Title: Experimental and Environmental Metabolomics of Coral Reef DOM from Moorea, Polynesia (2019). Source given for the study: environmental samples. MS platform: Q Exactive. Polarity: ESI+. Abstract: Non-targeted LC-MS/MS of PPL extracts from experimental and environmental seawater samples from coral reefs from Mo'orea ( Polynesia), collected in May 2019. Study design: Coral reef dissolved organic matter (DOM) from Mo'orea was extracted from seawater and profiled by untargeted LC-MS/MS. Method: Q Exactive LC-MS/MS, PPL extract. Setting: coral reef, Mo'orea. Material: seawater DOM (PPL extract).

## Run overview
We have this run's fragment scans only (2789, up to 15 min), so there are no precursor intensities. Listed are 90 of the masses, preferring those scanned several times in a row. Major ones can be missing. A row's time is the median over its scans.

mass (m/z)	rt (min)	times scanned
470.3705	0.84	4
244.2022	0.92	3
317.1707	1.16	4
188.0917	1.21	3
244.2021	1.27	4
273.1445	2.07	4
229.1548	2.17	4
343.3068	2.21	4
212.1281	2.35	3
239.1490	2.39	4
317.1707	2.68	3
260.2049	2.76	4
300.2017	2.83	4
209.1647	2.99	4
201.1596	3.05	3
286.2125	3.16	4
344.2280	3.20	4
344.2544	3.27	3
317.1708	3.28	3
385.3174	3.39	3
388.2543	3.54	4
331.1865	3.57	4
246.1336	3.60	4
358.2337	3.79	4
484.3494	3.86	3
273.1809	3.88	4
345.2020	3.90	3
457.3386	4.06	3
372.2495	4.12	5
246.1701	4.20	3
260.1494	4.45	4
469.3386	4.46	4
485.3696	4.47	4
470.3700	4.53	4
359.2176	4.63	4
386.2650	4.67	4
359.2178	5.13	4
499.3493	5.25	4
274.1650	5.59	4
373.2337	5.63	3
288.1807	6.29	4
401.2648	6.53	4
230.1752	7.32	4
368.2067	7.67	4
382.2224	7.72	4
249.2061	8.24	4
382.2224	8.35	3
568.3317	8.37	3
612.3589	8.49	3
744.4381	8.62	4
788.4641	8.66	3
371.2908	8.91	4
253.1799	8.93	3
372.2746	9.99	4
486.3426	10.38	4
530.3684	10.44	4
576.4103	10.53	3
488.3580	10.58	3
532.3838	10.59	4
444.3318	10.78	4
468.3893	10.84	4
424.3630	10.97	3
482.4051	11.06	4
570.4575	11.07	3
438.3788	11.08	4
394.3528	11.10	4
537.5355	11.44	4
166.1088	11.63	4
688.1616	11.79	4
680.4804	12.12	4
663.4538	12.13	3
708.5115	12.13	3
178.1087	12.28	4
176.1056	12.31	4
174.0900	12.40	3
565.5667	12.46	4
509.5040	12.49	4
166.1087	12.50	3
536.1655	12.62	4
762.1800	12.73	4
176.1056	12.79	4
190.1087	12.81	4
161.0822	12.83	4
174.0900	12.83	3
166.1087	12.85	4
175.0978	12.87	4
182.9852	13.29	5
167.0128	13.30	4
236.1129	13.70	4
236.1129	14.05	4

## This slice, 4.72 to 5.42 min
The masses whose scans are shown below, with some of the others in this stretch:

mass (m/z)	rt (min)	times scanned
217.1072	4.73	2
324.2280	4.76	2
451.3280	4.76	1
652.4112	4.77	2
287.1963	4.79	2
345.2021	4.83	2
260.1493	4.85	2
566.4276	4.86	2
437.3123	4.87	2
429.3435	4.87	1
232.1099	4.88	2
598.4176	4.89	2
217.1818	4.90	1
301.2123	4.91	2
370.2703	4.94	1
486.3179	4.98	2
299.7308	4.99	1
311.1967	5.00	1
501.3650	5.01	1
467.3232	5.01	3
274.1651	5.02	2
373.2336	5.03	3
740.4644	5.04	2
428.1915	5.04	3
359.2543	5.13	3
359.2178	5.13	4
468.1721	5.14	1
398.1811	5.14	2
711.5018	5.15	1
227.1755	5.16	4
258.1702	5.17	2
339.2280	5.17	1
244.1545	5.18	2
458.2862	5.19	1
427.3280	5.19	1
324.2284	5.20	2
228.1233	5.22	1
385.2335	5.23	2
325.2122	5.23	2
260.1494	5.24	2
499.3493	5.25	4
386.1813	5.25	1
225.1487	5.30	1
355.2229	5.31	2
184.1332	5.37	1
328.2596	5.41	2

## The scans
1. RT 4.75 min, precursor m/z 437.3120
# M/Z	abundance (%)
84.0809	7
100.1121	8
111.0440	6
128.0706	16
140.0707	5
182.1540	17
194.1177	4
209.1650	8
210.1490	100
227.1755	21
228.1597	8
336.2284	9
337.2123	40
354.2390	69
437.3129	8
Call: Assigned ions: 354.2390 C18H32N3O4+, 337.2123 C18H29N2O4+, 227.1755 C12H23N2O2+, 210.1490 C12H20NO2+. Ion formula C23H41N4O4+; adduct and structure open. Estimated probability 0.95.

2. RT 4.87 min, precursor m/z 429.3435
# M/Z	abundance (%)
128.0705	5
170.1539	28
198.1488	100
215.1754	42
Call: Assigned ions: 215.1754 C11H23N2O2+, 198.1488 C11H20NO2+. Ion formula C22H45N4O4+; adduct and structure open. Estimated probability 1.00. Class: Fatty Acyls.

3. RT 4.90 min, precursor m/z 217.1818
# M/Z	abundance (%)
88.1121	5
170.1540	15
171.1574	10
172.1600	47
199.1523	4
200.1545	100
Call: Neutral losses: NH3 to 200.1545, CH3NO to 172.1600.

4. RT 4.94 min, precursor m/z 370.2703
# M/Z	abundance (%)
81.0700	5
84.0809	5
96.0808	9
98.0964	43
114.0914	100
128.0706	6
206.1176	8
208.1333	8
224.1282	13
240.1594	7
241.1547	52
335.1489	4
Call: Assigned ions: 241.1547 C12H21N2O3+, 114.0914 C6H12NO+. C19H36N3O4+; most likely C19H35N3O4 as [M+H]+. No structure assigned. Estimated probability 0.90.

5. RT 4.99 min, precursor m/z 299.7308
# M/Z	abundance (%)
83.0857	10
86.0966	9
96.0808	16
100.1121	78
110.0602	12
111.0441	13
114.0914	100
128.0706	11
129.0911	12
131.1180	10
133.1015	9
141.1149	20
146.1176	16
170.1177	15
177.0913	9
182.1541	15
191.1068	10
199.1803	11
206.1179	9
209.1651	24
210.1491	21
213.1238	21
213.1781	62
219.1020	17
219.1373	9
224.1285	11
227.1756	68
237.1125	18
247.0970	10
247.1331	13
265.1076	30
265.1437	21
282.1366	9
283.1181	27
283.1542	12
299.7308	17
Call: Low-mass fragments fit 96.0808 C6H10N+, 86.0966 C5H12N+, 83.0857 C6H11+.

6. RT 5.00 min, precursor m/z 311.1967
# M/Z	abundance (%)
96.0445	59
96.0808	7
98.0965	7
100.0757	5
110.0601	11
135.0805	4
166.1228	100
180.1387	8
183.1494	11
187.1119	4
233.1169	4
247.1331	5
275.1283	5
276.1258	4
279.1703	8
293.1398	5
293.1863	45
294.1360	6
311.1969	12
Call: Ion formula C16H27N2O4+; adduct and structure open. Estimated probability 0.91.

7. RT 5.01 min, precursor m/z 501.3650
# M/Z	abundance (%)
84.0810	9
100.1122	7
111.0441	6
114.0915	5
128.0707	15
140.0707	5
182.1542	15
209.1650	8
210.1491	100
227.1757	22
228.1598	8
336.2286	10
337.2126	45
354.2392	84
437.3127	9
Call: Low-mass fragments fit 128.0707 C6H10NO2+, 114.0915 C6H12NO+, 111.0441 C6H7O2+, 100.1122 C6H14N+, 84.0810 C5H10N+. Candidate ion formulas, none certain: C25H49N4O6+, score 0.11.

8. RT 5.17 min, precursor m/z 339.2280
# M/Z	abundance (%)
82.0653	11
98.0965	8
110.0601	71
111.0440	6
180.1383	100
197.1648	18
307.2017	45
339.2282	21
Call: Assigned product ions: 307.2017 C17H27N2O3+, 180.1383 C11H18NO+, 110.0601 C6H8NO+. C18H31N2O4+; most likely C18H30N2O4 as [M+H]+. No structure assigned. Estimated probability 0.87.

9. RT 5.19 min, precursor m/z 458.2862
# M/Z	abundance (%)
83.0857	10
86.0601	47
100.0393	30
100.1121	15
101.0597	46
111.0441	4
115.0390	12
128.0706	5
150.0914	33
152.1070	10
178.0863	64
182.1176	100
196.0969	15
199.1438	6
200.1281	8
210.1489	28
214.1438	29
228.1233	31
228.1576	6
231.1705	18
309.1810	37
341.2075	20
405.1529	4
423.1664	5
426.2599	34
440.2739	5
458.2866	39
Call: Fragment formulas: 182.1176 C10H16NO2+, 178.0863 C10H12NO2+, 86.0601 C4H8NO+. C22H40N3O7+; most likely C22H39N3O7 as [M+H]+. No structure assigned. Estimated probability 0.99.

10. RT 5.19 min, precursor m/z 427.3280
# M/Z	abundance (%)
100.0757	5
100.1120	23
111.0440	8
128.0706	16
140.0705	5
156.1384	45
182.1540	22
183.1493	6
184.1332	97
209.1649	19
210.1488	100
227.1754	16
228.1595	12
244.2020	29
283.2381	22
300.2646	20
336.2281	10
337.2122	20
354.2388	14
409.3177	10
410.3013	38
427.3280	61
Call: Fragments: 410.3013 C22H40N3O4+, 244.2020 C12H26N3O2+, 210.1488 C12H20NO2+, 184.1332 C10H18NO2+, 156.1384 C9H18NO+, 100.1120 C6H14N+. C22H43N4O4+; most likely C22H42N4O4 as [M+H]+. No structure assigned. Estimated probability 0.97.

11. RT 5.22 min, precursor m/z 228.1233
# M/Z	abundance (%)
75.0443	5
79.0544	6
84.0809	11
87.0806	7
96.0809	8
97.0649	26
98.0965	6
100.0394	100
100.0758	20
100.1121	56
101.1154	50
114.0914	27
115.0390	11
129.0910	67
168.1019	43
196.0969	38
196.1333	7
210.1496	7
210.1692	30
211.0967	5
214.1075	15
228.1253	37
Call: Fragments: 129.0910 C7H13O2+, 100.0394 C4H6NO2+. Best ion formula, uncertain: C11H18NO4+. Estimated probability 0.84.

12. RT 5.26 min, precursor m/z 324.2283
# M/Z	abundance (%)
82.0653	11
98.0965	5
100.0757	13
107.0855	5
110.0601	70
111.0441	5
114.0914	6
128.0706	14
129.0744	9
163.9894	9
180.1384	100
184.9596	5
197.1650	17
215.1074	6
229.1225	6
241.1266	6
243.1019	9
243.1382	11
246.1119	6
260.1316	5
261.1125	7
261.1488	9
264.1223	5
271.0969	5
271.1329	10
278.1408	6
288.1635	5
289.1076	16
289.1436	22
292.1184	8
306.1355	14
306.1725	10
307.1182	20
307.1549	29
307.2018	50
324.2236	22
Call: Neutral losses: NH3 to 307.2018. Candidate ion formulas, none certain: C17H30N3O3+, score 0.92. Top candidate: [M+H]+ of C17H29N3O3. Assuming C17H30N3O3+: peaks explained: 307.2018 C17H27N2O3+, 180.1384 C11H18NO+, 110.0601 C6H8NO+.

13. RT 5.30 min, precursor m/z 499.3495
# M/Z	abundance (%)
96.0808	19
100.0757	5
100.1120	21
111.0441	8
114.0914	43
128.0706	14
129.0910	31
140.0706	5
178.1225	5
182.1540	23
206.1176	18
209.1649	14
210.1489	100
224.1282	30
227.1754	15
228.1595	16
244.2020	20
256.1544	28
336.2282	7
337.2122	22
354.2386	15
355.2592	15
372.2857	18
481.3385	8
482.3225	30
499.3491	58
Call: Fragment formulas: 210.1489 C12H20NO2+, 129.0910 C7H13O2+, 114.0914 C6H12NO+. C25H47N4O6+; most likely C25H46N4O6 as [M+H]+. No structure assigned. Estimated probability 1.00. Class: Fatty Acyls.

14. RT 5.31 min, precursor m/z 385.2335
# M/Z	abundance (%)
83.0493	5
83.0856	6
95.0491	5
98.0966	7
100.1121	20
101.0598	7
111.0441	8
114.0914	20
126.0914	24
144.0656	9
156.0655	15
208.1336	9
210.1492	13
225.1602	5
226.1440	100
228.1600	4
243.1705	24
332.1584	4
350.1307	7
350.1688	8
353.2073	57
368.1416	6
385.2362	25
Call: Neutral losses: CH4O to 353.2073. Assigned product ions: 353.2073 C18H29N2O5+, 243.1705 C12H23N2O3+, 226.1440 C12H20NO3+, 126.0914 C7H12NO+, 114.0914 C6H12NO+, 100.1121 C6H14N+. Best ion formula, uncertain: C19H33N2O6+. Estimated probability 0.72.

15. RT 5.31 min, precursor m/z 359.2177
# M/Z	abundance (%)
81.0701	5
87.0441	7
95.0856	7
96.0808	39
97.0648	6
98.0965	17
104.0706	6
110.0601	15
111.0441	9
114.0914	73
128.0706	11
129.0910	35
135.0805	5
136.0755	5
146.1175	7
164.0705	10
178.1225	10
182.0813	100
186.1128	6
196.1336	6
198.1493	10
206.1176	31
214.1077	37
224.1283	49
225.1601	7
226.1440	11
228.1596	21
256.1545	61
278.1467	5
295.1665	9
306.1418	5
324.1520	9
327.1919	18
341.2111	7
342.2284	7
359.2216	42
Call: Peaks explained: 256.1545 C13H22NO4+, 182.0813 C9H12NO3+, 114.0914 C6H12NO+. C17H31N2O6+; most likely C17H30N2O6 as [M+H]+. No structure assigned. Estimated probability 0.99. Class: Carboxylic acids and derivatives.

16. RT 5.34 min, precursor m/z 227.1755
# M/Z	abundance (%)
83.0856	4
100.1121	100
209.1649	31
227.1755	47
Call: Fragment formulas: 209.1649 C12H21N2O+, 100.1121 C6H14N+. Ion formula C12H23N2O2+; adduct and structure open. Estimated probability 1.00.

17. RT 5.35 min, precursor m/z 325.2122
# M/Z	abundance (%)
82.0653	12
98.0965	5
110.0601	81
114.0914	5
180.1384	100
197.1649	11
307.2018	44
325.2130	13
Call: Fragments: 307.2018 C17H27N2O3+, 197.1649 C11H21N2O+, 180.1384 C11H18NO+, 110.0601 C6H8NO+, 98.0965 C6H12N+, 82.0653 C5H8N+. Ion formula C17H29N2O4+; adduct and structure open. Estimated probability 0.99.

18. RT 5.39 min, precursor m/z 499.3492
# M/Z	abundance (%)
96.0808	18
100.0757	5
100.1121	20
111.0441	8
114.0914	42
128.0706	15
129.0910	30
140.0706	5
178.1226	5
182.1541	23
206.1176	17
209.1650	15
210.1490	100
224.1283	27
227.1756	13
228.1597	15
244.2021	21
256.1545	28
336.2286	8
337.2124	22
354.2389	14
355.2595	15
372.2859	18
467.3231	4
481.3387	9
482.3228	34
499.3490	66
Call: Assigned product ions: 482.3228 C25H44N3O6+, 256.1545 C13H22NO4+, 224.1283 C12H18NO3+, 210.1490 C12H20NO2+, 129.0910 C7H13O2+, 114.0914 C6H12NO+. C25H47N4O6+; most likely C25H46N4O6 as [M+H]+. No structure assigned. Estimated probability 1.00. Class: Fatty Acyls.

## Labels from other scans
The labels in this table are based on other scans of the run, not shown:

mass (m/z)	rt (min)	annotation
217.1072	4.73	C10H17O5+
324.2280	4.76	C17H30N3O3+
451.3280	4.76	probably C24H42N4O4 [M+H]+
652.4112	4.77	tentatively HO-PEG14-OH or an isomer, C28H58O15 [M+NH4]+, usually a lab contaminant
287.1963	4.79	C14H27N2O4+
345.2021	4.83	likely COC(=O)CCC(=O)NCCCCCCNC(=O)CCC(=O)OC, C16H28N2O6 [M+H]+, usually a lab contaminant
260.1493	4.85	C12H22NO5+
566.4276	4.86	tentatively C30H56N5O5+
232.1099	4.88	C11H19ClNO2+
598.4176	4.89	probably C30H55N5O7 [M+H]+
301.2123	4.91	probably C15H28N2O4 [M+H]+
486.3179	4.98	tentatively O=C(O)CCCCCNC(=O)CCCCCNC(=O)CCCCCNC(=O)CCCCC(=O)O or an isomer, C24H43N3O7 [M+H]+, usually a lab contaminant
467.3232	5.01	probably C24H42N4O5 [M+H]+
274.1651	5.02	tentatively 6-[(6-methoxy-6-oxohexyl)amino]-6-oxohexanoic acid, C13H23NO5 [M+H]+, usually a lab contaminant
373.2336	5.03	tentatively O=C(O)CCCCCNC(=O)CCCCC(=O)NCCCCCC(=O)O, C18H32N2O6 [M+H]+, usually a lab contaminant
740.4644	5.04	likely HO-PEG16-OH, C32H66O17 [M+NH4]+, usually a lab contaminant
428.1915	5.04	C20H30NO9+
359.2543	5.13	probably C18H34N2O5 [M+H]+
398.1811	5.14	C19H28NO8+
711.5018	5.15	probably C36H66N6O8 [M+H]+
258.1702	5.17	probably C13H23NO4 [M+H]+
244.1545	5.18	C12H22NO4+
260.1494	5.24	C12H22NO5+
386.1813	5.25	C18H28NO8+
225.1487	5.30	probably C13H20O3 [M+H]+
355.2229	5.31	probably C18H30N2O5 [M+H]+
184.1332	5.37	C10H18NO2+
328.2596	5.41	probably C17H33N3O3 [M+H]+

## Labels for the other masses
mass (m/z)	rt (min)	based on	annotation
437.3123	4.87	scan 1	C23H41N4O4+
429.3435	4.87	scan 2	C22H45N4O4+
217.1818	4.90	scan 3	unknown
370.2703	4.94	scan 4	probably C19H35N3O4 [M+H]+
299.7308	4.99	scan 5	unknown
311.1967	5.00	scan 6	C16H27N2O4+
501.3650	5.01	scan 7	unknown
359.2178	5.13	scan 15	probably C17H30N2O6 [M+H]+
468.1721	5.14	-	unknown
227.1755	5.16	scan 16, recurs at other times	C12H23N2O2+ (perhaps background, or a peak's tail)
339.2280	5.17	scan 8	probably C18H30N2O4 [M+H]+
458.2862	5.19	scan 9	probably C22H39N3O7 [M+H]+
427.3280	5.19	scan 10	probably C22H42N4O4 [M+H]+
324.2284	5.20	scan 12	unknown
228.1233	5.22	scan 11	tentatively C11H18NO4+
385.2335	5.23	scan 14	tentatively C19H33N2O6+
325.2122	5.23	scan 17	C17H29N2O4+
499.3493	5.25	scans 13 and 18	probably C25H46N4O6 [M+H]+